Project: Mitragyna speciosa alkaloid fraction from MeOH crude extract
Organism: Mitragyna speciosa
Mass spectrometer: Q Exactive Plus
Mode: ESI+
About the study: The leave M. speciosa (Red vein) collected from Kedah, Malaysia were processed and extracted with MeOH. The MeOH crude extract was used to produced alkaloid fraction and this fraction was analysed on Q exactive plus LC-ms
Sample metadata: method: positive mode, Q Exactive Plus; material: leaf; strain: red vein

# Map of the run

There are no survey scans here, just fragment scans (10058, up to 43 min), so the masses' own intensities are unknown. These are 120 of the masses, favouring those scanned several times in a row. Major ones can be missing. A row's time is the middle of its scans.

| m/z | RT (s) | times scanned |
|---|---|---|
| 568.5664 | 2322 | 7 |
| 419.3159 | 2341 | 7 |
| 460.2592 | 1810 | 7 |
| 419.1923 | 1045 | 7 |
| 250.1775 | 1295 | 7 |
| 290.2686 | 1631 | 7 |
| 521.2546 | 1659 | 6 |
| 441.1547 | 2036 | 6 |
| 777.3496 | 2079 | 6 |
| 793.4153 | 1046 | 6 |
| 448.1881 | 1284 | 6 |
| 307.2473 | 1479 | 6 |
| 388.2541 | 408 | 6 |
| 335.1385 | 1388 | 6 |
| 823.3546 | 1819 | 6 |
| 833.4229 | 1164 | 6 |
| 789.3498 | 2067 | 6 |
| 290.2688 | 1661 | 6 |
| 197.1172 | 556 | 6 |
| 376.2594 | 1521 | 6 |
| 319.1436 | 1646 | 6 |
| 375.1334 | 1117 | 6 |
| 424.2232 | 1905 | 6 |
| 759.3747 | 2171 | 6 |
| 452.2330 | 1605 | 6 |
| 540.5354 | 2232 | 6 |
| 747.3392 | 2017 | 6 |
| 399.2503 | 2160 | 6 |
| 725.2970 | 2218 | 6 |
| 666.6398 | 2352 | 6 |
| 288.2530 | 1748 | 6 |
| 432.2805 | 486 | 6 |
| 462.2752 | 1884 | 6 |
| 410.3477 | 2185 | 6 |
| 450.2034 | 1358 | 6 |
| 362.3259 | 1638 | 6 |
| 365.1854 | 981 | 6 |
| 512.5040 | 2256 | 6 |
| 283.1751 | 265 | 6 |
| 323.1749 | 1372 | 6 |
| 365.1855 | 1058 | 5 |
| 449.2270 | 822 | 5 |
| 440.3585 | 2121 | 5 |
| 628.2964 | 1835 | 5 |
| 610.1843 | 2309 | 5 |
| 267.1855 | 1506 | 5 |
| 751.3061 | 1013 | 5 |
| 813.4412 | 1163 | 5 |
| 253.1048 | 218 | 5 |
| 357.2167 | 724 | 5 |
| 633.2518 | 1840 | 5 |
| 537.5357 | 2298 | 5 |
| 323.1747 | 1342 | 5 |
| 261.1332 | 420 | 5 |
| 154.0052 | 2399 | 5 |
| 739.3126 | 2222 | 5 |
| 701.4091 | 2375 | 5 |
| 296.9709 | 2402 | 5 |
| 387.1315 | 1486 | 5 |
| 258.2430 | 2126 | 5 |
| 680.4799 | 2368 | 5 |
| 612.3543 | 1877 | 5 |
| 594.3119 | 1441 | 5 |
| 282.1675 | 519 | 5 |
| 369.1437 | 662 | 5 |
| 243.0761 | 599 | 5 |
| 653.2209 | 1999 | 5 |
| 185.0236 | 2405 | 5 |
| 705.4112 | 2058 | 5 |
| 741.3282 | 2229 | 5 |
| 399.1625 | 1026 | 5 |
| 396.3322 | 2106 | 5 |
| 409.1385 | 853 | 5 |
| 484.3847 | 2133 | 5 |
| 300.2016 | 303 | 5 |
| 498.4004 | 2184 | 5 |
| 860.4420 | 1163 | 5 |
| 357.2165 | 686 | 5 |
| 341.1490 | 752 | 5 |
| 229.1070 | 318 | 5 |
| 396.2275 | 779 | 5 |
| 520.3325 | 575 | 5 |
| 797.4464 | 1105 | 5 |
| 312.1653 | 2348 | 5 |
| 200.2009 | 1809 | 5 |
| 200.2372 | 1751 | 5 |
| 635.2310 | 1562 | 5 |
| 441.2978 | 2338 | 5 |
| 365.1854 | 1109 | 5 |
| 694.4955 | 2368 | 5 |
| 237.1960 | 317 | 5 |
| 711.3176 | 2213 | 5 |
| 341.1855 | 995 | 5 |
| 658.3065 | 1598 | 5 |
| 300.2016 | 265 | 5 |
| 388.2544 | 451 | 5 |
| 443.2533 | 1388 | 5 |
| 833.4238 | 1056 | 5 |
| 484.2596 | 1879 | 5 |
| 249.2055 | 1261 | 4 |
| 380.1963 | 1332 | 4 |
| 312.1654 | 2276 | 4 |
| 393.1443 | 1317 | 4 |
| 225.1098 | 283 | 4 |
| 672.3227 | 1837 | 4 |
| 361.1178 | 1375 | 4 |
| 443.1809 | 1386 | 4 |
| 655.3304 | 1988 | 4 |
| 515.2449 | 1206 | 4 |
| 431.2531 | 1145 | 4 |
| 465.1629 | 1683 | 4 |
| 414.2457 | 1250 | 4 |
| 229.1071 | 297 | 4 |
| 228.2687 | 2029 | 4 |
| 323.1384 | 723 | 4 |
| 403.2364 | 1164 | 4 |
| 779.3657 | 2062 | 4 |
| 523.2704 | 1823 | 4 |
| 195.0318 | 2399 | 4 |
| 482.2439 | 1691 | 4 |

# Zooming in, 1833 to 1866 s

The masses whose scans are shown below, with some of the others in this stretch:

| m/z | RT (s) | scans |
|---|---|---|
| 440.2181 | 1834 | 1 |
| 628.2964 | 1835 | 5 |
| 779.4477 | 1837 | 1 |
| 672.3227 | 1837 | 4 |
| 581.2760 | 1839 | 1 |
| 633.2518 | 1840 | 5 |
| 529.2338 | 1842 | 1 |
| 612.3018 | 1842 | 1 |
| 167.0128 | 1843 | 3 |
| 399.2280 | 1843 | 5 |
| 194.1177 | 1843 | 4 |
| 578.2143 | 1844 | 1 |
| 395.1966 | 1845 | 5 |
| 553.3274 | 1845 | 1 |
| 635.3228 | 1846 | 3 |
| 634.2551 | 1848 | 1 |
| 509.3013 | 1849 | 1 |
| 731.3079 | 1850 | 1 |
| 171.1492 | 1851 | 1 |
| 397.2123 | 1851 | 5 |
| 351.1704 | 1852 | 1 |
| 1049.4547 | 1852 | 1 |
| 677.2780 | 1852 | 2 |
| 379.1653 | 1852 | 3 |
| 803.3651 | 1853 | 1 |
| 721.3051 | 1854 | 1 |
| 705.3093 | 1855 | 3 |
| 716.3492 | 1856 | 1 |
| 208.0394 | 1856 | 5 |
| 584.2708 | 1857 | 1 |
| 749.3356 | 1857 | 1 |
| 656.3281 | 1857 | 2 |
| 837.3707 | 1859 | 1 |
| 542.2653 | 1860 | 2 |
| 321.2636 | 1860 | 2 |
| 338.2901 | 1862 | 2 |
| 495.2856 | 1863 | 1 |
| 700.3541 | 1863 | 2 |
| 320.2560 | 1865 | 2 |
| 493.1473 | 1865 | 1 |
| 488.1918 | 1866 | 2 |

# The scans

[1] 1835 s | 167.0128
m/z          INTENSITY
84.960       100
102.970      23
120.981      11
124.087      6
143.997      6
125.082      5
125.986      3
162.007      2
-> Likely inorganic or metal-containing ion. Estimated probability 0.80.

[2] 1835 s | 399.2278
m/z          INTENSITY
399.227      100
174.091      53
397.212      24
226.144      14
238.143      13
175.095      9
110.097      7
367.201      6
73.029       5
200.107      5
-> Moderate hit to Mitragynine, c1(OC)cccc2[nH]c3c(c12)CCN1CC(CC)C(C(=COC)C(=O)OC)CC31; C23H30N2O4 as [M+H]+. The formula is firmer than the structure. Class: Alkaloids and derivatives / Corynanthean-type alkaloids.
Peaks:
- 399.227: C23H31N2O4+ (precursor)
- 367.201: C22H27N2O3+
- 238.143: C13H20NO3+
- 226.144: C12H20NO3+
- 200.107: C13H14NO+
- 174.091: C11H12NO+
- 110.097: C7H12N+

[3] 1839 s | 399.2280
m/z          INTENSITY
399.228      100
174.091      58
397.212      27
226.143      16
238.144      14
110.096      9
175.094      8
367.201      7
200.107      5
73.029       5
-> Level 3: C23H30N2O4 | [M+H]+ | Mitragynine or isomer | C12CC(C(=COC)C(=O)OC)C(CC)CN1CCc1c2[nH]c2cccc(OC)c12. Belongs to Alkaloids and derivatives > Corynanthean-type alkaloids.
Peaks:
- 399.228: C23H31N2O4+ (precursor)
- 367.201: C22H27N2O3+
- 238.144: C13H20NO3+
- 226.143: C12H20NO3+
- 200.107: C13H14NO+
- 174.091: C11H12NO+
- 110.096: C7H12N+

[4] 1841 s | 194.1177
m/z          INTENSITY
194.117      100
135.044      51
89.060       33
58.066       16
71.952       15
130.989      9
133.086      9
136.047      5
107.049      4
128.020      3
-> Composition C11H16NO2+; not identified further. Estimated probability 1.00.
Possible structures for C11H16NO2 [M]+ (probability):
- 0.23 (4-carboxyphenyl)methyl-trimethylazanium, C[N+](C)(C)Cc1ccc(C(=O)O)cc1
- 0.77 none of these
Peaks:
- 194.117: C11H16NO2+ (precursor)
- 135.044: C8H7O2+
- 107.049: C7H7O+
- 58.066: C3H8N+

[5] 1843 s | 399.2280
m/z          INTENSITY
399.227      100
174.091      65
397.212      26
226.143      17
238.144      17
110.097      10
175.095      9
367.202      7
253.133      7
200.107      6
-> Level 3: C23H30N2O4 | [M+H]+ | Mitragynine or isomer | CCC1CN2CCc3c([nH]c4cccc(OC)c34)C2CC1C(=COC)C(=O)OC. Class: Alkaloids and derivatives > Corynanthean-type alkaloids.
Peaks:
- 399.227: C23H31N2O4+ (precursor)
- 367.202: C22H27N2O3+
- 238.144: C13H20NO3+
- 226.143: C12H20NO3+
- 200.107: C13H14NO+
- 174.091: C11H12NO+
- 110.097: C7H12N+

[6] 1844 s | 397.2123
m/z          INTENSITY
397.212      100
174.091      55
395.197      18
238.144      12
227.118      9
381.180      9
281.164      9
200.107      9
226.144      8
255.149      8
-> Likely formula C23H28N2O4 ([M+H]+, ion C23H29N2O4+). Estimated probability 0.93.
Possible structures for C23H28N2O4 [M+H]+ (probability):
- 0.45 Paynantheine, C=CC1CN2CCc3c([nH]c4cccc(OC)c34)C2CC1C(=COC)C(=O)OC
- 0.55 none of these
Peaks:
- 397.212: C23H29N2O4+ (precursor)
- 381.180: C22H25N2O4+
- 281.164: C18H21N2O+
- 255.149: C16H19N2O+
- 238.144: C13H20NO3+
- 227.118: C14H15N2O+
- 226.144: C12H20NO3+
- 200.107: C13H14NO+
- 174.091: C11H12NO+

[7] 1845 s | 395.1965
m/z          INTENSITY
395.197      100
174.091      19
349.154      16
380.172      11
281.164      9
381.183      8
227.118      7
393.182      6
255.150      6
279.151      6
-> Likely formula C23H26N2O4 ([M+H]+, ion C23H27N2O4+). Estimated probability 0.85.
Peaks:
- 395.197: C23H27N2O4+ (precursor)
- 381.183: C22H25N2O4+
- 380.172: C22H24N2O4+•
- 349.154: C21H21N2O3+
- 281.164: C18H21N2O+
- 279.151: C18H19N2O+
- 255.150: C16H19N2O+
- 227.118: C14H15N2O+
- 174.091: C11H12NO+

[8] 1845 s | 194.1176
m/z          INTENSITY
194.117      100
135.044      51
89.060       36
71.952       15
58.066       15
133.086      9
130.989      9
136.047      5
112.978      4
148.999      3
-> Composition C11H16NO2+; not identified further. A better scan would help confirm this. Estimated probability 0.98.
Possible structures for C11H16NO2 [M]+ (probability):
- 0.37 (4-carboxyphenyl)methyl-trimethylazanium, C[N+](C)(C)Cc1ccc(C(=O)O)cc1
- 0.63 none of these
Peaks:
- 194.117: C11H16NO2+ (precursor)
- 135.044: C8H7O2+
- 58.066: C3H8N+

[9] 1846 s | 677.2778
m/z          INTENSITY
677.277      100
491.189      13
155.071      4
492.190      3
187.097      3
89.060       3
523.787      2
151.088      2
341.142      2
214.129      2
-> Likely formula C32H46O14 ([M+Na]+, ion C32H46NaO14+). This ion alone may not settle the call. Estimated probability 0.81.
Peaks:
- 677.277: C32H46NaO14+ (precursor)
- 187.097: C9H15O4+
- 155.071: C8H11O3+
- 89.060: C4H9O2+

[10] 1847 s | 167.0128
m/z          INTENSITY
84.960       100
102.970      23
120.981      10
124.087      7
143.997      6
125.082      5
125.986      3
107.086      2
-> Likely inorganic or metal-containing ion. Estimated probability 0.80.

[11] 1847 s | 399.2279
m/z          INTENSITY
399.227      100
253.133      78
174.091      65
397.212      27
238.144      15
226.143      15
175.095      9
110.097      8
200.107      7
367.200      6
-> [M+H]+ of C23H30N2O4; probably Mitragynine, CCC1CN2CCc3c([nH]c4cccc(OC)c34)C2CC1C(=COC)C(=O)OC or a near isomer. Estimated probability 0.78.
Peaks:
- 399.227: C23H31N2O4+ (precursor)
- 367.200: C22H27N2O3+
- 253.133: C16H17N2O+
- 238.144: C13H20NO3+
- 226.143: C12H20NO3+
- 200.107: C13H14NO+
- 174.091: C11H12NO+
- 110.097: C7H12N+

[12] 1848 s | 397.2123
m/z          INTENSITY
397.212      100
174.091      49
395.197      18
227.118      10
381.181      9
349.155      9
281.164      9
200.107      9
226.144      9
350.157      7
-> Likely formula C23H28N2O4 ([M+H]+, ion C23H29N2O4+). Estimated probability 0.93.
Possible structures for C23H28N2O4 [M+H]+ (probability):
- 0.45 Paynantheine, C=CC1CN2CCc3c([nH]c4cccc(OC)c34)C2CC1C(=COC)C(=O)OC
- 0.55 none of these
Peaks:
- 397.212: C23H29N2O4+ (precursor)
- 381.181: C22H25N2O4+
- 349.155: C21H21N2O3+
- 281.164: C18H21N2O+
- 227.118: C14H15N2O+
- 226.144: C12H20NO3+
- 200.107: C13H14NO+
- 174.091: C11H12NO+

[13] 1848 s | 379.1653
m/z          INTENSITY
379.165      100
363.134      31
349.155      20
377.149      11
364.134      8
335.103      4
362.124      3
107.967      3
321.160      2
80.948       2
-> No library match. Formula candidates: C22H23N2O4+ 0.65. The first would be C22H22N2O4 as [M+H]+. Under C22H23N2O4+: fragments: 363.134 C21H19N2O4+, 349.155 C21H21N2O3+, 335.103 C19H15N2O4+, 321.160 C20H21N2O2+. Losses from the precursor: CH2O to 349.155.

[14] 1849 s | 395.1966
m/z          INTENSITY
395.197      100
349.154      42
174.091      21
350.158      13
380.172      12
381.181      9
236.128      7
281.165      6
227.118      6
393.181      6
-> Likely formula C23H26N2O4 ([M+H]+, ion C23H27N2O4+). Estimated probability 0.84.
Peaks:
- 395.197: C23H27N2O4+ (precursor)
- 381.181: C22H25N2O4+
- 380.172: C22H24N2O4+•
- 349.154: C21H21N2O3+
- 281.165: C18H21N2O+
- 236.128: C13H18NO3+
- 227.118: C14H15N2O+
- 174.091: C11H12NO+

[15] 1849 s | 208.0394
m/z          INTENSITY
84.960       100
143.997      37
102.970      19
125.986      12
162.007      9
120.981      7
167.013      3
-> Reads as calcium adduct ion (CaC7H10N3O2+). Estimated probability 0.80.

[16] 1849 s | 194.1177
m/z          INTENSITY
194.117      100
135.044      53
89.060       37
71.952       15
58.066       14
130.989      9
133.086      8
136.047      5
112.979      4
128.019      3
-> Composition C11H16NO2+; not identified further. A better scan would help confirm this. Estimated probability 0.98.
Possible structures for C11H16NO2 [M]+ (probability):
- 0.37 (4-carboxyphenyl)methyl-trimethylazanium, C[N+](C)(C)Cc1ccc(C(=O)O)cc1
- 0.63 none of these
Peaks:
- 194.117: C11H16NO2+ (precursor)
- 135.044: C8H7O2+
- 58.066: C3H8N+

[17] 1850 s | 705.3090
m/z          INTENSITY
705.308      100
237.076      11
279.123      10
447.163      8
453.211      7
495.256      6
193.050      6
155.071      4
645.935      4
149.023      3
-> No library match. Formula candidates: C36H49O14+ 0.15. Low-mass fragments fit 155.071 C8H11O3+.

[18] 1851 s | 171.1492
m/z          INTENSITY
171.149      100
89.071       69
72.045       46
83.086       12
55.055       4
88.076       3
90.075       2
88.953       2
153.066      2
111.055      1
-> Likely formula C9H18N2O ([M+H]+, ion C9H19N2O+). Estimated probability 0.89.
Possible structures for C9H18N2O [M+H]+ (probability):
- 0.14 3-Cyclohexyl-1,1-dimethylurea, CN(C)C(=O)NC1CCCCC1
- 0.86 none of these
Peaks:
- 171.149: C9H19N2O+ (precursor)
- 89.071: C3H9N2O+
- 83.086: C6H11+
- 72.045: C3H6NO+
- 55.055: C4H7+

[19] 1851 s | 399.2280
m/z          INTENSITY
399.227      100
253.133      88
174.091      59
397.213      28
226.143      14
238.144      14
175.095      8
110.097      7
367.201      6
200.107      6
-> [M+H]+ of C23H30N2O4; probably Mitragynine, CCC1CN2CCc3c([nH]c4cccc(OC)c34)C2CC1C(=COC)C(=O)OC or a near isomer. Estimated probability 0.77.
Peaks:
- 399.227: C23H31N2O4+ (precursor)
- 367.201: C22H27N2O3+
- 253.133: C16H17N2O+
- 238.144: C13H20NO3+
- 226.143: C12H20NO3+
- 200.107: C13H14NO+
- 174.091: C11H12NO+
- 110.097: C7H12N+

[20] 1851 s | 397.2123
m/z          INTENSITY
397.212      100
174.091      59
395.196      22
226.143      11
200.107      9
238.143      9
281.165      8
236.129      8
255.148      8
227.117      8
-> Likely formula C23H28N2O4 ([M+H]+, ion C23H29N2O4+). Estimated probability 0.93.
Possible structures for C23H28N2O4 [M+H]+ (probability):
- 0.45 Paynantheine, C=CC1CN2CCc3c([nH]c4cccc(OC)c34)C2CC1C(=COC)C(=O)OC
- 0.55 none of these
Peaks:
- 397.212: C23H29N2O4+ (precursor)
- 281.165: C18H21N2O+
- 255.148: C16H19N2O+
- 238.143: C13H20NO3+
- 236.129: C13H18NO3+
- 227.117: C14H15N2O+
- 226.143: C12H20NO3+
- 200.107: C13H14NO+
- 174.091: C11H12NO+

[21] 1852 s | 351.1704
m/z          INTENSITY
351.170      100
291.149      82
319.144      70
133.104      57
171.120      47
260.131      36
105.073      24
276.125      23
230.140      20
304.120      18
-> Likely formula C21H22N2O3 ([M+H]+, ion C21H23N2O3+). Estimated probability 0.76.
Peaks:
- 351.170: C21H23N2O3+ (precursor)
- 319.144: C20H19N2O2+
- 304.120: C19H16N2O2+•
- 291.149: C19H19N2O+
- 276.125: C18H16N2O+•
- 260.131: C18H16N2+•

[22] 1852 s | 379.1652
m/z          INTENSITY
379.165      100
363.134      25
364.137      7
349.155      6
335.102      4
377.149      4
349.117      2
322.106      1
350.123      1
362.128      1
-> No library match. Formula candidates: C22H23N2O4+ 0.62. The first would be C22H22N2O4 as [M+H]+. Under C22H23N2O4+: fragment formulas: 363.134 C21H19N2O4+, 349.155 C21H21N2O3+, 349.117 C20H17N2O4+, 335.102 C19H15N2O4+, 322.106 C19H16NO4+. Losses from the precursor: CH2O to 349.155.

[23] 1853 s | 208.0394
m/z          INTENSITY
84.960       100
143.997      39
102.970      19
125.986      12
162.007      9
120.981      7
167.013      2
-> Reads as calcium adduct ion (CaC7H10N3O2+). Estimated probability 0.80.

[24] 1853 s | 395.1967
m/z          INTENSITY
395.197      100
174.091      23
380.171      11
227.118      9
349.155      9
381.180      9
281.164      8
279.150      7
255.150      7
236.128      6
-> Likely formula C23H26N2O4 ([M+H]+, ion C23H27N2O4+). Estimated probability 0.86.
Peaks:
- 395.197: C23H27N2O4+ (precursor)
- 381.180: C22H25N2O4+
- 380.171: C22H24N2O4+•
- 349.155: C21H21N2O3+
- 281.164: C18H21N2O+
- 279.150: C18H19N2O+
- 255.150: C16H19N2O+
- 236.128: C13H18NO3+
- 227.118: C14H15N2O+
- 174.091: C11H12NO+

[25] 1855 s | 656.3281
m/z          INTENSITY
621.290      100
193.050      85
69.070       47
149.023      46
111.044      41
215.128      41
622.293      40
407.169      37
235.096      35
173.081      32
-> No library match. Formula candidates: C32H50NO13+ 0.43. Losses from the precursor: H2O + NH3 to 621.290. Low-mass fragments fit 69.070 C5H9+.

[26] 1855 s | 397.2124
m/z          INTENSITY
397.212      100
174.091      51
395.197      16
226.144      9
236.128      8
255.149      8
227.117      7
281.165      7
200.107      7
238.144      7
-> Likely formula C23H28N2O4 ([M+H]+, ion C23H29N2O4+). Estimated probability 0.93.
Possible structures for C23H28N2O4 [M+H]+ (probability):
- 0.45 Paynantheine, C=CC1CN2CCc3c([nH]c4cccc(OC)c34)C2CC1C(=COC)C(=O)OC
- 0.55 none of these
Peaks:
- 397.212: C23H29N2O4+ (precursor)
- 281.165: C18H21N2O+
- 255.149: C16H19N2O+
- 238.144: C13H20NO3+
- 236.128: C13H18NO3+
- 227.117: C14H15N2O+
- 226.144: C12H20NO3+
- 200.107: C13H14NO+
- 174.091: C11H12NO+

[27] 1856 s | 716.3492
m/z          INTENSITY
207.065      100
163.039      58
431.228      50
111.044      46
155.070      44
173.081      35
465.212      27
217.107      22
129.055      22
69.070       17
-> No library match. No confident formula. Low-mass fragments fit 129.055 C6H9O3+, 69.070 C5H9+.

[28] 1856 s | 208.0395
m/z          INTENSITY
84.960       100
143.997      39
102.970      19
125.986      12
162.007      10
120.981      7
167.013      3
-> Reads as calcium adduct ion (CaC7H10N3O2+). Estimated probability 0.80.

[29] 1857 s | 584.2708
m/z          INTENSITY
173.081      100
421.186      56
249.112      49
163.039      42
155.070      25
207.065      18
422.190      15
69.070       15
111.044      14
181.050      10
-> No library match. No confident formula. Low-mass fragments fit 111.044 C6H7O2+, 69.070 C5H9+.

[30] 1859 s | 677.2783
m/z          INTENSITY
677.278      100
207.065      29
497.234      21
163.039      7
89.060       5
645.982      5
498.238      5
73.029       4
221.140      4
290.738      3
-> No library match. No confident formula. Low-mass fragments fit 89.060 C4H9O2+, 73.029 C3H5O2+.

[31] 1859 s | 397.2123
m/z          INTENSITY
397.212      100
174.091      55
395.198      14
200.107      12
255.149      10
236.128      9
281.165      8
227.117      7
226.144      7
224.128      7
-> Likely formula C23H28N2O4 ([M+H]+, ion C23H29N2O4+). Estimated probability 0.94.
Possible structures for C23H28N2O4 [M+H]+ (probability):
- 0.46 Paynantheine, C=CC1CN2CCc3c([nH]c4cccc(OC)c34)C2CC1C(=COC)C(=O)OC
- 0.54 none of these
Peaks:
- 397.212: C23H29N2O4+ (precursor)
- 281.165: C18H21N2O+
- 255.149: C16H19N2O+
- 236.128: C13H18NO3+
- 227.117: C14H15N2O+
- 226.144: C12H20NO3+
- 224.128: C12H18NO3+
- 200.107: C13H14NO+
- 174.091: C11H12NO+

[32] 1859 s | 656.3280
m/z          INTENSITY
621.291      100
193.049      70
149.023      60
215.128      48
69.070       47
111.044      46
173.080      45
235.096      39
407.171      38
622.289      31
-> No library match. Formula candidates: C32H50NO13+ 0.49. Losses from the precursor: H2O + NH3 to 621.291. Low-mass fragments fit 111.044 C6H7O2+, 69.070 C5H9+.

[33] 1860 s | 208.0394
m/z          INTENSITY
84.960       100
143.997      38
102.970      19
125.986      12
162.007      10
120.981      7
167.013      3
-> Reads as calcium adduct ion (CaC7H10N3O2+). Estimated probability 0.80.

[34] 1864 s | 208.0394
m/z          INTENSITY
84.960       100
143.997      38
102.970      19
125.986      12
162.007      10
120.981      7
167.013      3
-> Reads as calcium adduct ion (CaC7H10N3O2+). Estimated probability 0.80.

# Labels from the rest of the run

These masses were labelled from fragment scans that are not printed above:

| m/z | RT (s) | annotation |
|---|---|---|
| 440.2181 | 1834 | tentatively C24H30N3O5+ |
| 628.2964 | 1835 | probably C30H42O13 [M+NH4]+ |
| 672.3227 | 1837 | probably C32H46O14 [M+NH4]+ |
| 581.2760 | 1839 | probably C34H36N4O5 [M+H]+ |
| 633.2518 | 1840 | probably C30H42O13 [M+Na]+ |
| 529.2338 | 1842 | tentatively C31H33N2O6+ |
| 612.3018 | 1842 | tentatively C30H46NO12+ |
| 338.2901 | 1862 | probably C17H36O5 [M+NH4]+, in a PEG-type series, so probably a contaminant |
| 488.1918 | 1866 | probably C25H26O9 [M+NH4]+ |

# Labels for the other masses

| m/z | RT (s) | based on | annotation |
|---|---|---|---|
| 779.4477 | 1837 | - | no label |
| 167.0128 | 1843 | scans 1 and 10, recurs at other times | probably an inorganic or metal-containing ion (perhaps background, or a peak's tail) |
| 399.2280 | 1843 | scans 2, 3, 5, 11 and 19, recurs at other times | likely Mitragynine or an isomer, C23H30N2O4 [M+H]+ (perhaps background, or a peak's tail) |
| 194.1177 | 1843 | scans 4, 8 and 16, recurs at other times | C11H16NO2+ (perhaps background, or a peak's tail) |
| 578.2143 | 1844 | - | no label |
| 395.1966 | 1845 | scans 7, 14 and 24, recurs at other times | probably C23H26N2O4 [M+H]+ (perhaps background, or a peak's tail) |
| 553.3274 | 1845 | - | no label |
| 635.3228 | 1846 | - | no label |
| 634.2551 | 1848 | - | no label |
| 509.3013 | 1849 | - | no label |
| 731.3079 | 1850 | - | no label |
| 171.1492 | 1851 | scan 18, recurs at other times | probably C9H18N2O [M+H]+ (perhaps background, or a peak's tail) |
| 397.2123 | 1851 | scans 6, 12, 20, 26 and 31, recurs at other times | probably C23H28N2O4 [M+H]+ (perhaps background, or a peak's tail) |
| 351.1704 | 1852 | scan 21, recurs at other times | probably C21H22N2O3 [M+H]+ (perhaps background, or a peak's tail) |
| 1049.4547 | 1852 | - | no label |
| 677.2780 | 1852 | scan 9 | probably C32H46O14 [M+Na]+ |
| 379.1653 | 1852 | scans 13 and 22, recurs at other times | no label (perhaps background, or a peak's tail) |
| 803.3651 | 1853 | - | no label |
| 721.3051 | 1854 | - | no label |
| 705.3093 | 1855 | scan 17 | no label |
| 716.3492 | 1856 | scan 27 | no label |
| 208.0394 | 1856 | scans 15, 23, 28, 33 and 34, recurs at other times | probably a calcium adduct ion (perhaps background, or a peak's tail) |
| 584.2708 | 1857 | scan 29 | no label |
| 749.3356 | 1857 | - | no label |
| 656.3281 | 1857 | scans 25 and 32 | no label |
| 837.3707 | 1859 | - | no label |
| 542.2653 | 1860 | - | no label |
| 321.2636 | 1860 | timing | probably [M+H]+ of the molecule that gives 338.2901 (C17H36O5), in a PEG-type series, so probably a contaminant |
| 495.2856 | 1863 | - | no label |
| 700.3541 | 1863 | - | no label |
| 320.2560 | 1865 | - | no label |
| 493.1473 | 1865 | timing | probably [M+Na]+ of the molecule that gives 488.1918 (C25H26O9) |

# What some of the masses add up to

- At 1862 s, 2 masses probably come from one molecule, C17H36O5, in a PEG-type series, so probably a contaminant: 338.2901 [M+NH4]+ and 321.2636 [M+H]+.
- At 1866 s, 2 masses probably come from one molecule, C25H26O9: 488.1918 [M+NH4]+ and 493.1473 [M+Na]+.